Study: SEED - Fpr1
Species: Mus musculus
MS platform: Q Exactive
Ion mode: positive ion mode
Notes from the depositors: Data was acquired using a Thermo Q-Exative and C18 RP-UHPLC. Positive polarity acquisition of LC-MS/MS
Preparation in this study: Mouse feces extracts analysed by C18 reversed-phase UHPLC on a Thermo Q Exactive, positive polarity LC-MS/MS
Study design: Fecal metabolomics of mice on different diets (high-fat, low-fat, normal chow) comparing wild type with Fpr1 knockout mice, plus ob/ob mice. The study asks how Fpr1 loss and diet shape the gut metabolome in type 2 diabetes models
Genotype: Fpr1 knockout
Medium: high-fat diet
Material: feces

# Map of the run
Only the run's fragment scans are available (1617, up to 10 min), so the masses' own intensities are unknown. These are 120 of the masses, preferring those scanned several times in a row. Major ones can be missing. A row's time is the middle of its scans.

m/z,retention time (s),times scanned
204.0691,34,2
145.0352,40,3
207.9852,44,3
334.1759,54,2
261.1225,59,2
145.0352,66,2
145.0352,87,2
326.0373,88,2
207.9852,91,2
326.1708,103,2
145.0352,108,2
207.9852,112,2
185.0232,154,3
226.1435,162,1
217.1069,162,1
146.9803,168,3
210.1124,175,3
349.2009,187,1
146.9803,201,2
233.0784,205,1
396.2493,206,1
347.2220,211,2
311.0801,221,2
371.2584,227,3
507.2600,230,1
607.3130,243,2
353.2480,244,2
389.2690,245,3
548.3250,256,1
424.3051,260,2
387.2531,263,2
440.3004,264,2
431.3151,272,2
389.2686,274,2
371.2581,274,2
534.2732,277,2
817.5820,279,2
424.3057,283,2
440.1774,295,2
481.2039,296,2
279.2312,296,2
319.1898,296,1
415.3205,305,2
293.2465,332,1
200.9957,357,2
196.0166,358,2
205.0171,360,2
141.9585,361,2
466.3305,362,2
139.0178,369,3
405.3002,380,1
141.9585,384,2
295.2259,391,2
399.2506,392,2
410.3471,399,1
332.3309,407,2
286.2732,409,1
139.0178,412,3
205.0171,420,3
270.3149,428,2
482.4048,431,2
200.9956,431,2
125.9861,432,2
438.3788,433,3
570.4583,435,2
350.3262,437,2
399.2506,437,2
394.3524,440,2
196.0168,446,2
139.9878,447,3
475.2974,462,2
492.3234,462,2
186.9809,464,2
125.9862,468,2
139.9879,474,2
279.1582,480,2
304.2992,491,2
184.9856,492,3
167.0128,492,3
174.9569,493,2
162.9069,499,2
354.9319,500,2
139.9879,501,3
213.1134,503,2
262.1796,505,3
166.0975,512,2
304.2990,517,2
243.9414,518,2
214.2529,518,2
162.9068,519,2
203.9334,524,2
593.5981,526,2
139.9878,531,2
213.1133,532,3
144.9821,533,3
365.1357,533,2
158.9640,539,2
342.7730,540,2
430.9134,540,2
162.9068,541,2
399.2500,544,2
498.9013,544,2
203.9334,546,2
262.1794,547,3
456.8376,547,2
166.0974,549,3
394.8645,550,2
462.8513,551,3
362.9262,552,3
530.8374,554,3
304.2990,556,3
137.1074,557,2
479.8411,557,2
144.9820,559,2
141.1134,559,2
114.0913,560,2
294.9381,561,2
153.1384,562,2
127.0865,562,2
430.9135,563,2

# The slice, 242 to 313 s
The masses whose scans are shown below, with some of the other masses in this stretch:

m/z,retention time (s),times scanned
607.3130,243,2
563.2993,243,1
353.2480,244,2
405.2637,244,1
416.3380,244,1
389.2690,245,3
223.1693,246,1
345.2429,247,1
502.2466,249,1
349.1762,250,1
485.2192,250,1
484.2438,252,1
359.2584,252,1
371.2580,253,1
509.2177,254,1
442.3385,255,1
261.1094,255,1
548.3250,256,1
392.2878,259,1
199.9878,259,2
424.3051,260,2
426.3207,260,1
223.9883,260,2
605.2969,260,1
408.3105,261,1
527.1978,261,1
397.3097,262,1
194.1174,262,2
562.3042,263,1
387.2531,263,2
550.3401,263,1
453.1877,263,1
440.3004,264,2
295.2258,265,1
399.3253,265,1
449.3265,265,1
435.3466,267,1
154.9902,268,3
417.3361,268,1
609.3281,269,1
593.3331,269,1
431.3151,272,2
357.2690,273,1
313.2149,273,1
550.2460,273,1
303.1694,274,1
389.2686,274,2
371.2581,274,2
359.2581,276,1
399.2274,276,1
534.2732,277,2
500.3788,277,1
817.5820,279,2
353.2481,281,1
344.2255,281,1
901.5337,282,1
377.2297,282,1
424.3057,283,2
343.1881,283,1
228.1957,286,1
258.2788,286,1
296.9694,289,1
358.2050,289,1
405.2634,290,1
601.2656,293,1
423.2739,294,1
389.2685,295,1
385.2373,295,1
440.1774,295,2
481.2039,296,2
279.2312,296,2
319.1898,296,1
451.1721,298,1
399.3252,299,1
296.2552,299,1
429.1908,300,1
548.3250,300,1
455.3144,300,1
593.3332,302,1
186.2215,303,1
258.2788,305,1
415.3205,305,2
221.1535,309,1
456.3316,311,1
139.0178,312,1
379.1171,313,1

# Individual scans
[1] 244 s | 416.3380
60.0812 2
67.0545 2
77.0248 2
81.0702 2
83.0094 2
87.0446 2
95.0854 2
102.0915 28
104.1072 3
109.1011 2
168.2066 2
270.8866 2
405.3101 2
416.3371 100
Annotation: Ion formula probably C23H46NO5+. This scan alone may not settle the call.
Peaks:
- 60.0812 C3H10N+
- 67.0545 C5H7+
- 81.0702 C6H9+
- 87.0446 C4H7O2+
- 95.0854 C7H11+
- 102.0915 C5H12NO+
- 104.1072 C5H14NO+
- 109.1011 C8H13+
- 416.3371 precursor

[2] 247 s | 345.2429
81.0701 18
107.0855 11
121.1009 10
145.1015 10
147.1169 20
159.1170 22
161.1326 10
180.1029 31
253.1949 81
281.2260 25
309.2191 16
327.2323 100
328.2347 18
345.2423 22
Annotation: Composition C22H33O3+; not identified further.
Peaks:
- 81.0701 C6H9+
- 107.0855 C8H11+
- 121.1009 C9H13+
- 145.1015 C11H13+
- 147.1169 C11H15+
- 159.1170 C12H15+
- 161.1326 C12H17+
- 253.1949 C19H25+
- 281.2260 C21H29+
- 327.2323 C22H31O2+
- 345.2423 precursor
Candidates, with the chance of each:
- Dinorhyocholic acid, CC(C(=O)O)C1CCC2C3C(O)C(O)C4CC(O)CCC4(C)C3CCC12C as [M+H-2H2O]+ 0.17
- CC1C(=O)OC2CC3C4CCC5CC6OC6CC5(C)C4CCC3(C)C21 as [M+H]+ 0.09
- CC1C(=O)OC2CC3C4CCC5CC(O)C(O)CC5(C)C4CCC3(C)C21 as [M+H-H2O]+ 0.07
- CC(C(=O)O)C1CCC2C3CC(=O)C45CC4CCC5(C)C3CCC12C as [M+H]+ 0.04
- CC1C(=O)OC2CC3C4CCC5CC(=O)CCC5(C)C4CCC3(C)C21 as [M+H]+ 0.04
- none of these 0.59

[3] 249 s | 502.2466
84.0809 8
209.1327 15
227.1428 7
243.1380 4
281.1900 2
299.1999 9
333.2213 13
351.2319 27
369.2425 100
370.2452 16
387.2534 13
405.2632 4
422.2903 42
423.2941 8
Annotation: Composition C24H40NO8S+; not identified further.

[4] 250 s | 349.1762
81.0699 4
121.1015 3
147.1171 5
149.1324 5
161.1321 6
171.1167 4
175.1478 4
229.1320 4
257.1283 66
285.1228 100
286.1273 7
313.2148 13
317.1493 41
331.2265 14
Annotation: Ion C18H25N2O5+, likely [M+H]+ of C18H24N2O5; structure open.
Peaks:
- 81.0699 C6H9+
- 147.1171 C11H15+
- 149.1324 C11H17+
- 161.1321 C12H17+
- 257.1283 C15H17N2O2+
- 285.1228 C16H17N2O3+
- 317.1493 C17H21N2O4+

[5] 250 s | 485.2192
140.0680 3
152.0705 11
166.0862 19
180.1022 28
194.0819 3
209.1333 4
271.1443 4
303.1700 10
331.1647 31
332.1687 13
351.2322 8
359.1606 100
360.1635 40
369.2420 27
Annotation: Ion formula probably C24H37O8S+. This scan alone may not settle the call. Much of the strong signal is not assigned to this ion.

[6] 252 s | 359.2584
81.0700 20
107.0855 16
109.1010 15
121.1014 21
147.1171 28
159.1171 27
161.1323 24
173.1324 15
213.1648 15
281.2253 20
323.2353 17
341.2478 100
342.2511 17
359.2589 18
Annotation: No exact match. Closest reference: Muricholic acid, CC(CCC(=O)O)C1CCC2C3C(O)C(O)C4CC(O)CCC4(C)C3CCC12C ([M+H-2H2O]+ 373.2737), shifted by -14.0157 (-CH2). Ion formula C23H35O3+. Treat the relationship as a lead only.
Peaks:
- 81.0700 C6H9+
- 107.0855 C8H11+
- 109.1010 C8H13+
- 121.1014 C9H13+
- 147.1171 C11H15+
- 159.1171 C12H15+
- 161.1323 C12H17+
- 173.1324 C13H17+
- 341.2478 C23H33O2+
- 359.2589 precursor

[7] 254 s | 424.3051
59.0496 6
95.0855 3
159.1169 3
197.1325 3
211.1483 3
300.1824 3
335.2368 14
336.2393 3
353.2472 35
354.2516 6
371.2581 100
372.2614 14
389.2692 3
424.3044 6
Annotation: [M+NH4]+ of C24H38O5; probably 3-Dehydrocholic acid, CC(CCC(=O)O)C1CCC2C3C(O)CC4CC(=O)CCC4(C)C3CC(O)C12C or a near isomer.
Peaks:
- 59.0496 C3H7O+
- 335.2368 C24H31O+
- 353.2472 C24H33O2+
- 371.2581 C24H35O3+
- 424.3044 precursor
Candidates for C24H38O5 [M+NH4]+, with the chance of each:
- 3-Dehydrocholic acid, CC(CCC(=O)O)C1CCC2C3C(O)CC4CC(=O)CCC4(C)C3CC(O)C12C 0.39
- none of these 0.61

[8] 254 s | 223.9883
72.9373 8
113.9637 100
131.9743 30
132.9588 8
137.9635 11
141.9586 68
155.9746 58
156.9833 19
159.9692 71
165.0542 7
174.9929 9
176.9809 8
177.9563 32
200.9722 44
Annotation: Reads as inorganic or metal-containing ion.

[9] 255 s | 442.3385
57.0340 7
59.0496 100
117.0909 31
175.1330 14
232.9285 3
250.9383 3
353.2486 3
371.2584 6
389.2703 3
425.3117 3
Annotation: [M+NH4]+ of C21H44O8, probably PPG (7), CC(O)COC(C)COC(C)COC(C)COC(C)COC(C)COC(C)CO. This scan alone may not settle the call.
Peaks:
- 57.0340 C3H5O+
- 59.0496 C3H7O+
- 117.0909 C6H13O2+
- 175.1330 C9H19O3+
Candidates for C21H44O8 [M+NH4]+, with the chance of each:
- PPG (7), CC(O)COC(C)COC(C)COC(C)COC(C)COC(C)COC(C)CO 0.76
- none of these 0.24

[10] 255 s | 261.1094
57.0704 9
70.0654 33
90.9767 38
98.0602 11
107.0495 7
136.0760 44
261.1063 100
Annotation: Reads as inorganic or metal-containing ion. This scan alone may not settle the call.

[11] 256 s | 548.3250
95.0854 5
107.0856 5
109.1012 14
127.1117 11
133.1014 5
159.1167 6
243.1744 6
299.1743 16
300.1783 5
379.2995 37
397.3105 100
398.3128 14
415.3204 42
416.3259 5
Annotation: Ion formula probably C27H50NO8S+.

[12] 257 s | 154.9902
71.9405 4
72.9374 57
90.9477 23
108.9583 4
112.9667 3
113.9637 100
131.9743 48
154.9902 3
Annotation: Reads as inorganic or metal-containing ion.

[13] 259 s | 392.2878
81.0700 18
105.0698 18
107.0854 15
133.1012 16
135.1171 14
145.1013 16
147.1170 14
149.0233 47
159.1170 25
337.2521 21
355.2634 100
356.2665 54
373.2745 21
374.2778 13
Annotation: [M+H]+ of C24H38O4; probably 12-Ketolithocholic acid, CC(CCC(=O)O)C1CCC2C3CCC4CC(O)CCC4(C)C3CC(=O)C12C or a near isomer. What was isolated is the M+1 isotope of that ion.

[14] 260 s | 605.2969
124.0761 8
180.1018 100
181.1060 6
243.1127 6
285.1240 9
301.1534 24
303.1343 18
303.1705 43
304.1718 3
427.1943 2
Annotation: Composition C33H41N4O7+; not identified further. Likely class: Tetrapyrroles and derivatives.
Peaks:
- 124.0761 C7H10NO+
- 180.1018 C10H14NO2+
- 243.1127 C14H15N2O2+
- 285.1240 C16H17N2O3+
- 303.1343 C16H19N2O4+
- 303.1705 C17H23N2O3+

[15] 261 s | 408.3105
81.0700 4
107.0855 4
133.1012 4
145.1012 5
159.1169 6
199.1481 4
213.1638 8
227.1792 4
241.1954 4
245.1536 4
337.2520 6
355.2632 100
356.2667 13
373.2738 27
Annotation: [M+NH4]+ of C24H38O4; a weak lead is 7alpha-hydroxy-3-oxo-5beta-cholan-24-oate, CC(CCC(=O)O)C1CCC2C3C(O)CC4CC(=O)CCC4(C)C3CCC12C or something close to it. Likely class: Steroids and steroid derivatives.
Peaks:
- 145.1012 C11H13+
- 159.1169 C12H15+
- 213.1638 C16H21+
- 337.2520 C24H33O+
- 355.2632 C24H35O2+
- 373.2738 C24H37O3+

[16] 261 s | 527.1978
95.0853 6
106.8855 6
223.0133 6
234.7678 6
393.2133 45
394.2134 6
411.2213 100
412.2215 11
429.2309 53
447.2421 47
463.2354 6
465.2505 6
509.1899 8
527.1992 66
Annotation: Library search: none. No formula scored well. Losses from the precursor: SO3 to 447.2421. Small ions: 95.0853 C7H11+.

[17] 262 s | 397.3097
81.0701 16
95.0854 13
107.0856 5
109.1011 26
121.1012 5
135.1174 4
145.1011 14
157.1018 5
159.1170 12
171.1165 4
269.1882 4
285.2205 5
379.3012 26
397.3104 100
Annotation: Composition C27H41O2+; not identified further.
Peaks:
- 81.0701 C6H9+
- 95.0854 C7H11+
- 107.0856 C8H11+
- 109.1011 C8H13+
- 121.1012 C9H13+
- 135.1174 C10H15+
- 145.1011 C11H13+
- 157.1018 C12H13+
- 159.1170 C12H15+
- 171.1165 C13H15+
- 285.2205 C20H29O+
- 397.3104 precursor

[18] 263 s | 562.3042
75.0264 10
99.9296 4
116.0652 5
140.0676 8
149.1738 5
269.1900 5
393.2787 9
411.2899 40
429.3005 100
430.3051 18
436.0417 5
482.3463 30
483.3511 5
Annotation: Composition C27H48NO9S+; not identified further. This scan alone may not settle the call.

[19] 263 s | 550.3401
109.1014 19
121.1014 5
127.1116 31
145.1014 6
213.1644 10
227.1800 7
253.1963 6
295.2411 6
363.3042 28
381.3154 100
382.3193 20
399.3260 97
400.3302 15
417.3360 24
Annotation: Ion C27H52NO8S+, likely [M+NH4]+ of C27H48O8S; structure open.

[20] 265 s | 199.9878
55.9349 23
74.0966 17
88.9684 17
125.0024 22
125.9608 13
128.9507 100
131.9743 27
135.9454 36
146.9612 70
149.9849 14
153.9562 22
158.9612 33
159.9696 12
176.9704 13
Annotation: Reads as inorganic or metal-containing ion.

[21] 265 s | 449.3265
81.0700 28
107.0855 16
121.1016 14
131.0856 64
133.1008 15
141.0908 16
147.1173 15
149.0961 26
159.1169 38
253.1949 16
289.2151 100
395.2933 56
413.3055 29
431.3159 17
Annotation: Composition C27H45O5+; not identified further. This scan alone may not settle the call.
Peaks:
- 81.0700 C6H9+
- 107.0855 C8H11+
- 121.1016 C9H13+
- 131.0856 C10H11+
- 133.1008 C10H13+
- 141.0908 C8H13O2+
- 147.1173 C11H15+
- 149.0961 C10H13O+
- 159.1169 C12H15+
- 395.2933 C27H39O2+
- 413.3055 C27H41O3+
- 431.3159 C27H43O4+

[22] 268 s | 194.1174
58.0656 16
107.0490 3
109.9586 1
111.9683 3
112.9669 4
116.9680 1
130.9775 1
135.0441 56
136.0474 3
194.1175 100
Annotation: [M]+ of C11H16NO2; best candidate, uncertain: (4-carboxyphenyl)methyl-trimethylazanium, C[N+](C)(C)Cc1ccc(C(=O)O)cc1.
Peaks:
- 58.0656 C3H8N+
- 107.0490 C7H7O+
- 135.0441 C8H7O2+
- 194.1175 precursor
Candidates for C11H16NO2 [M]+, with the chance of each:
- (4-carboxyphenyl)methyl-trimethylazanium, C[N+](C)(C)Cc1ccc(C(=O)O)cc1 0.57
- (3-carboxyphenyl)methyl-trimethylazanium, C[N+](C)(C)Cc1cccc(C(=O)O)c1 0.06
- none of these 0.37

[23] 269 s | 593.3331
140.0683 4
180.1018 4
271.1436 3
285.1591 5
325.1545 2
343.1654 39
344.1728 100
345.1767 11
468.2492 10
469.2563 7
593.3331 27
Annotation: Ion C33H45N4O6+, likely [M+H]+ of C33H44N4O6; structure open. Likely class: Tetrapyrroles and derivatives.
Peaks:
- 285.1591 C17H21N2O2+
- 343.1654 C19H23N2O4+
- 344.1728 C19H24N2O4+•
- 468.2492 C26H34N3O5+
- 593.3331 precursor
Candidates for C33H44N4O6 [M+H]+, with the chance of each:
- CCC1=C(C)C(Cc2[nH]c(C=C3N=C(CC4NC(=O)C(C)C4CC)C(C)=C3CCC(=O)O)c(CCC(=O)O)c2C)NC1=O (in silico) 0.16
- none of these 0.84

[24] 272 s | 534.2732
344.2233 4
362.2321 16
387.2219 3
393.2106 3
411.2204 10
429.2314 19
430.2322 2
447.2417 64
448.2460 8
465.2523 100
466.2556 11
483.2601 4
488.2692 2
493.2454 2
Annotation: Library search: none. Candidate ion formulas, none certain: C25H44NO9S+, score 0.57. If right, neutral C25H43NO9S, [M+H]+. If C25H44NO9S+: assigned ions: 465.2523 C22H41O8S+, 447.2417 C22H39O7S+, 429.2314 C22H37O6S+, 411.2204 C22H35O5S+, 362.2321 C21H32NO4+.

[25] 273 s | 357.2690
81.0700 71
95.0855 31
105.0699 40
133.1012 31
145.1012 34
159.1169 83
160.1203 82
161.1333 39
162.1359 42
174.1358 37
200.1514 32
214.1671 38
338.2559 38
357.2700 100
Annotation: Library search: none. No formula scored well. Small ions: 145.1012 C11H13+, 133.1012 C10H13+, 105.0699 C8H9+, 95.0855 C7H11+, 81.0700 C6H9+.

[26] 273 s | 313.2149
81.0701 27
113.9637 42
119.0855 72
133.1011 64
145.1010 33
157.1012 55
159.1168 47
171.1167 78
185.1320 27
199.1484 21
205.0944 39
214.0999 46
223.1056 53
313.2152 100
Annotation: Ion formula probably C21H29O2+.
Peaks:
- 81.0701 C6H9+
- 119.0855 C9H11+
- 133.1011 C10H13+
- 145.1010 C11H13+
- 157.1012 C12H13+
- 159.1168 C12H15+
- 171.1167 C13H15+
- 185.1320 C14H17+
- 199.1484 C15H19+
- 313.2152 precursor

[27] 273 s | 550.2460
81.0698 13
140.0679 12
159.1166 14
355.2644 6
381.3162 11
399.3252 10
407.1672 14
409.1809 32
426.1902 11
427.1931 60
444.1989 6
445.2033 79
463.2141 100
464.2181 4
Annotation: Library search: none. No formula scored well. Small ions: 159.1166 C12H15+, 81.0698 C6H9+.

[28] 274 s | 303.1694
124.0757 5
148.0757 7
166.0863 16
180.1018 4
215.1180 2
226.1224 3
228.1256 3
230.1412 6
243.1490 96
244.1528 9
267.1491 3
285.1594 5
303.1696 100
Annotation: [M+H]+ of C17H22N2O3; a weak lead is CCC1=C(C)C(=O)NC1=Cc1[nH]c(C)c(CCC(=O)O)c1C or something close to it.
Peaks:
- 124.0757 C7H10NO+
- 148.0757 C9H10NO+
- 166.0863 C9H12NO2+
- 180.1018 C10H14NO2+
- 243.1490 C15H19N2O+
- 285.1594 C17H21N2O2+
- 303.1696 precursor
Candidates for C17H22N2O3 [M+H]+, with the chance of each:
- CCC1=C(C)C(=O)NC1=Cc1[nH]c(C)c(CCC(=O)O)c1C 0.29
- CCC1=C(CC)C(=Cc2[nH]cc(CCC(=O)O)c2C)NC1=O 0.05
- CCC1=C(C)C(=O)NC1=Cc1cc(C)c(CCCC(=O)O)[nH]1 0.04
- none of these 0.62

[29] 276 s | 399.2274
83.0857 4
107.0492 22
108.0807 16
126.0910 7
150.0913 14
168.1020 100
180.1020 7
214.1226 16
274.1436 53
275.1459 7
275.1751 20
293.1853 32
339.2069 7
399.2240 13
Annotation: Ion C23H31N2O4+, likely [M+H]+ of C23H30N2O4; structure open.
Peaks:
- 83.0857 C6H11+
- 107.0492 C7H7O+
- 108.0807 C7H10N+
- 126.0910 C7H12NO+
- 150.0913 C9H12NO+
- 168.1020 C9H14NO2+
- 180.1020 C10H14NO2+
- 214.1226 C14H16NO+
- 274.1436 C16H20NO3+
- 275.1751 C16H23N2O2+
- 293.1853 C16H25N2O3+
- 339.2069 C21H27N2O2+
- 399.2240 precursor

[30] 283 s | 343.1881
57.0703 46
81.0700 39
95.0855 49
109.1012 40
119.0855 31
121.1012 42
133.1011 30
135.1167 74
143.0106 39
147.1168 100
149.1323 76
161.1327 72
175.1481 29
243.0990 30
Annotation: Ion formula probably C19H28NaO4+. This ion alone may not settle the call.
Peaks:
- 57.0703 C4H9+
- 81.0700 C6H9+
- 95.0855 C7H11+
- 109.1012 C8H13+
- 119.0855 C9H11+
- 121.1012 C9H13+
- 133.1011 C10H13+
- 135.1167 C10H15+
- 143.0106 C7H4NaO2+
- 147.1168 C11H15+
- 149.1323 C11H17+
- 161.1327 C12H17+
- 175.1481 C13H19+
- 243.0990 C13H16NaO3+

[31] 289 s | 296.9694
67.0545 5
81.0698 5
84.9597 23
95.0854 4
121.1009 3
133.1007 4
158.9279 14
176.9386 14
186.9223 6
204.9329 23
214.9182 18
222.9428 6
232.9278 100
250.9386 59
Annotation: Reads as inorganic or metal-containing ion.

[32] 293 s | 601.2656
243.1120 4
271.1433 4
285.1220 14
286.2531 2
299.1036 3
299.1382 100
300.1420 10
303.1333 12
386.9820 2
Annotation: Composition C33H37N4O7+; not identified further.
Peaks:
- 299.1382 C17H19N2O3+
- 303.1333 C16H19N2O4+

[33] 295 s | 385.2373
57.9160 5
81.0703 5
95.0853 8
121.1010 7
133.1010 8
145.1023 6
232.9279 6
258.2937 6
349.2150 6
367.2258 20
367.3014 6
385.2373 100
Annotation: Composition C24H33O4+; not identified further.
Peaks:
- 81.0703 C6H9+
- 95.0853 C7H11+
- 121.1010 C9H13+
- 133.1010 C10H13+
- 349.2150 C24H29O2+
- 367.2258 C24H31O3+
- 385.2373 precursor

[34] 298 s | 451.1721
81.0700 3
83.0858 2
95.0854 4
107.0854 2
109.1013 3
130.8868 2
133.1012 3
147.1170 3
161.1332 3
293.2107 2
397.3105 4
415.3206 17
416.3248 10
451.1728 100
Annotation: Composition C24H28NaO7+; not identified further. This ion alone may not settle the call.

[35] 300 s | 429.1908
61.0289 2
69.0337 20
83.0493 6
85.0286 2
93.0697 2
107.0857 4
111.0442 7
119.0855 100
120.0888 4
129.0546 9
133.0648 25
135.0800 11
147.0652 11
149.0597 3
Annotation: Composition C24H29O7+; not identified further.
Peaks:
- 69.0337 C4H5O+
- 83.0493 C5H7O+
- 111.0442 C6H7O2+
- 119.0855 C9H11+
- 129.0546 C6H9O3+
- 133.0648 C9H9O+
- 135.0800 C9H11O+
- 147.0652 C6H11O4+

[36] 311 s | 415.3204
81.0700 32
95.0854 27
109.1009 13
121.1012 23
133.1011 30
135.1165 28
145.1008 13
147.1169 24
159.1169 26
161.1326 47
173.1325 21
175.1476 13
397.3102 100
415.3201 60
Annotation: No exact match. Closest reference: Muricholic acid, CC(CCC(=O)O)C1CCC2C3C(O)C(O)C4CC(O)CCC4(C)C3CCC12C ([M+H-2H2O]+ 373.2737), shifted by +42.0470 (+C3H6). That gives C27H43O3+. The scaffold is a hypothesis.
Peaks:
- 81.0700 C6H9+
- 95.0854 C7H11+
- 109.1009 C8H13+
- 121.1012 C9H13+
- 133.1011 C10H13+
- 135.1165 C10H15+
- 145.1008 C11H13+
- 147.1169 C11H15+
- 159.1169 C12H15+
- 161.1326 C12H17+
- 173.1325 C13H17+
- 175.1476 C13H19+
- 397.3102 C27H41O2+
- 415.3201 precursor

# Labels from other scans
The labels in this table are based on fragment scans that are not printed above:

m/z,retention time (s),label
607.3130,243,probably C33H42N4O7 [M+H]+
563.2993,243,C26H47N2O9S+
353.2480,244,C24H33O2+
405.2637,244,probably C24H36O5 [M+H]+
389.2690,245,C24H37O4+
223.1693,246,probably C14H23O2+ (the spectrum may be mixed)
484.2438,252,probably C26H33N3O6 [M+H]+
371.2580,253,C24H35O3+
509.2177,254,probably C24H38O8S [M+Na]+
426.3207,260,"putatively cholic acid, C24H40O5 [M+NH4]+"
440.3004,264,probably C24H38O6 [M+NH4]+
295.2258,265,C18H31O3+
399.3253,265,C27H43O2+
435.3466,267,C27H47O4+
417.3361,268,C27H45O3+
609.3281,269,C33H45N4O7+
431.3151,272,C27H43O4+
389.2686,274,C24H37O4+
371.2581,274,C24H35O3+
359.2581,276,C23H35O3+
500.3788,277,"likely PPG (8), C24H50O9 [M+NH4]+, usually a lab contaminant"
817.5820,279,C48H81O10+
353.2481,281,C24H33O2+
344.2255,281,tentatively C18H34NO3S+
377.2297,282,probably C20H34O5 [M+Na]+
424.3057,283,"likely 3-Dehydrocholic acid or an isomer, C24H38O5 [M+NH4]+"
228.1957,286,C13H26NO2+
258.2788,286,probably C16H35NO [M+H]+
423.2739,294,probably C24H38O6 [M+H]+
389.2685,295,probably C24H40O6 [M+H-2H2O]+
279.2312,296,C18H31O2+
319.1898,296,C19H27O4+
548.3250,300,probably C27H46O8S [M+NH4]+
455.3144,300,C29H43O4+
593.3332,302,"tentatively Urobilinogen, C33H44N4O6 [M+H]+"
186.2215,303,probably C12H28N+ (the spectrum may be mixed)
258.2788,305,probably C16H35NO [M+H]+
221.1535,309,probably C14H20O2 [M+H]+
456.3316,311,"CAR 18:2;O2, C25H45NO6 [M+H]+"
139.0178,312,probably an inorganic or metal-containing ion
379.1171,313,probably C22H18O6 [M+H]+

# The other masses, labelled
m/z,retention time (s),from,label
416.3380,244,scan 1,tentatively C23H46NO5+
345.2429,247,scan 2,C22H33O3+
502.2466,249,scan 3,probably C24H40NO8S+
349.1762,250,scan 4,probably C18H24N2O5 [M+H]+
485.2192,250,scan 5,tentatively C24H37O8S+ (the spectrum may be mixed)
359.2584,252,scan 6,C23H35O3+
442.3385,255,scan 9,"likely PPG (7), C21H44O8 [M+NH4]+, usually a lab contaminant"
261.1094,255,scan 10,probably an inorganic or metal-containing ion
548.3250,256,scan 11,tentatively C27H50NO8S+
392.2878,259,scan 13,perhaps an isotope peak of C24H39O4+
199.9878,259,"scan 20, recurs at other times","probably an inorganic or metal-containing ion (perhaps background, or a peak's tail)"
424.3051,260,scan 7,"likely 3-Dehydrocholic acid or an isomer, C24H38O5 [M+NH4]+"
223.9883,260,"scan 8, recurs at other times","probably an inorganic or metal-containing ion (perhaps background, or a peak's tail)"
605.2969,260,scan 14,C33H41N4O7+
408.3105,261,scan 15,"tentatively 7alpha-hydroxy-3-oxo-5beta-cholan-24-oate or an isomer, C24H38O4 [M+NH4]+"
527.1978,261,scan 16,unknown
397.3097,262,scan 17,C27H41O2+
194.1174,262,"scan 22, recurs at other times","tentatively (4-carboxyphenyl)methyl-trimethylazanium, C11H16NO2 [M]+, usually a lab contaminant (perhaps background, or a peak's tail)"
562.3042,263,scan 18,probably C27H48NO9S+
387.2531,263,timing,probably [M+H-2H2O]+ of the molecule that gives 440.3004 (C24H38O6)
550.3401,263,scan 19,probably C27H48O8S [M+NH4]+
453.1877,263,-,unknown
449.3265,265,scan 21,probably C27H45O5+
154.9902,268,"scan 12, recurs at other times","probably an inorganic or metal-containing ion (perhaps background, or a peak's tail)"
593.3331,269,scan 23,probably C33H44N4O6 [M+H]+
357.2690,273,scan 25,unknown
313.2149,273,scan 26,tentatively C21H29O2+
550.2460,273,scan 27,unknown
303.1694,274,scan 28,"tentatively CCC1=C(C)C(=O)NC1=Cc1[nH]c(C)c(CCC(=O)O)c1C or an isomer, C17H22N2O3 [M+H]+"
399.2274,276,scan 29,probably C23H30N2O4 [M+H]+
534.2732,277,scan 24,unknown
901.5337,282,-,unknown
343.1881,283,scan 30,tentatively C19H28NaO4+
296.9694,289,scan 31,probably an inorganic or metal-containing ion
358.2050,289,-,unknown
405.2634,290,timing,probably [M+H-H2O]+ of the molecule that gives 423.2739 (C24H38O6)
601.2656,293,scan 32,C33H37N4O7+
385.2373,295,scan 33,C24H33O4+
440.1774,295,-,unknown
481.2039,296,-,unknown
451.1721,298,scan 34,probably C24H28NaO7+
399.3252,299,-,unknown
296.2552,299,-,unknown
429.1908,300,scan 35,C24H29O7+
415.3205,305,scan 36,C27H43O3+

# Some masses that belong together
- At 264 s, 2 masses probably come from one molecule, C24H38O6: 440.3004 [M+NH4]+ and 387.2531 [M+H-2H2O]+.
- At 294 s, 2 masses probably come from one molecule, C24H38O6: 423.2739 [M+H]+ and 405.2634 [M+H-H2O]+.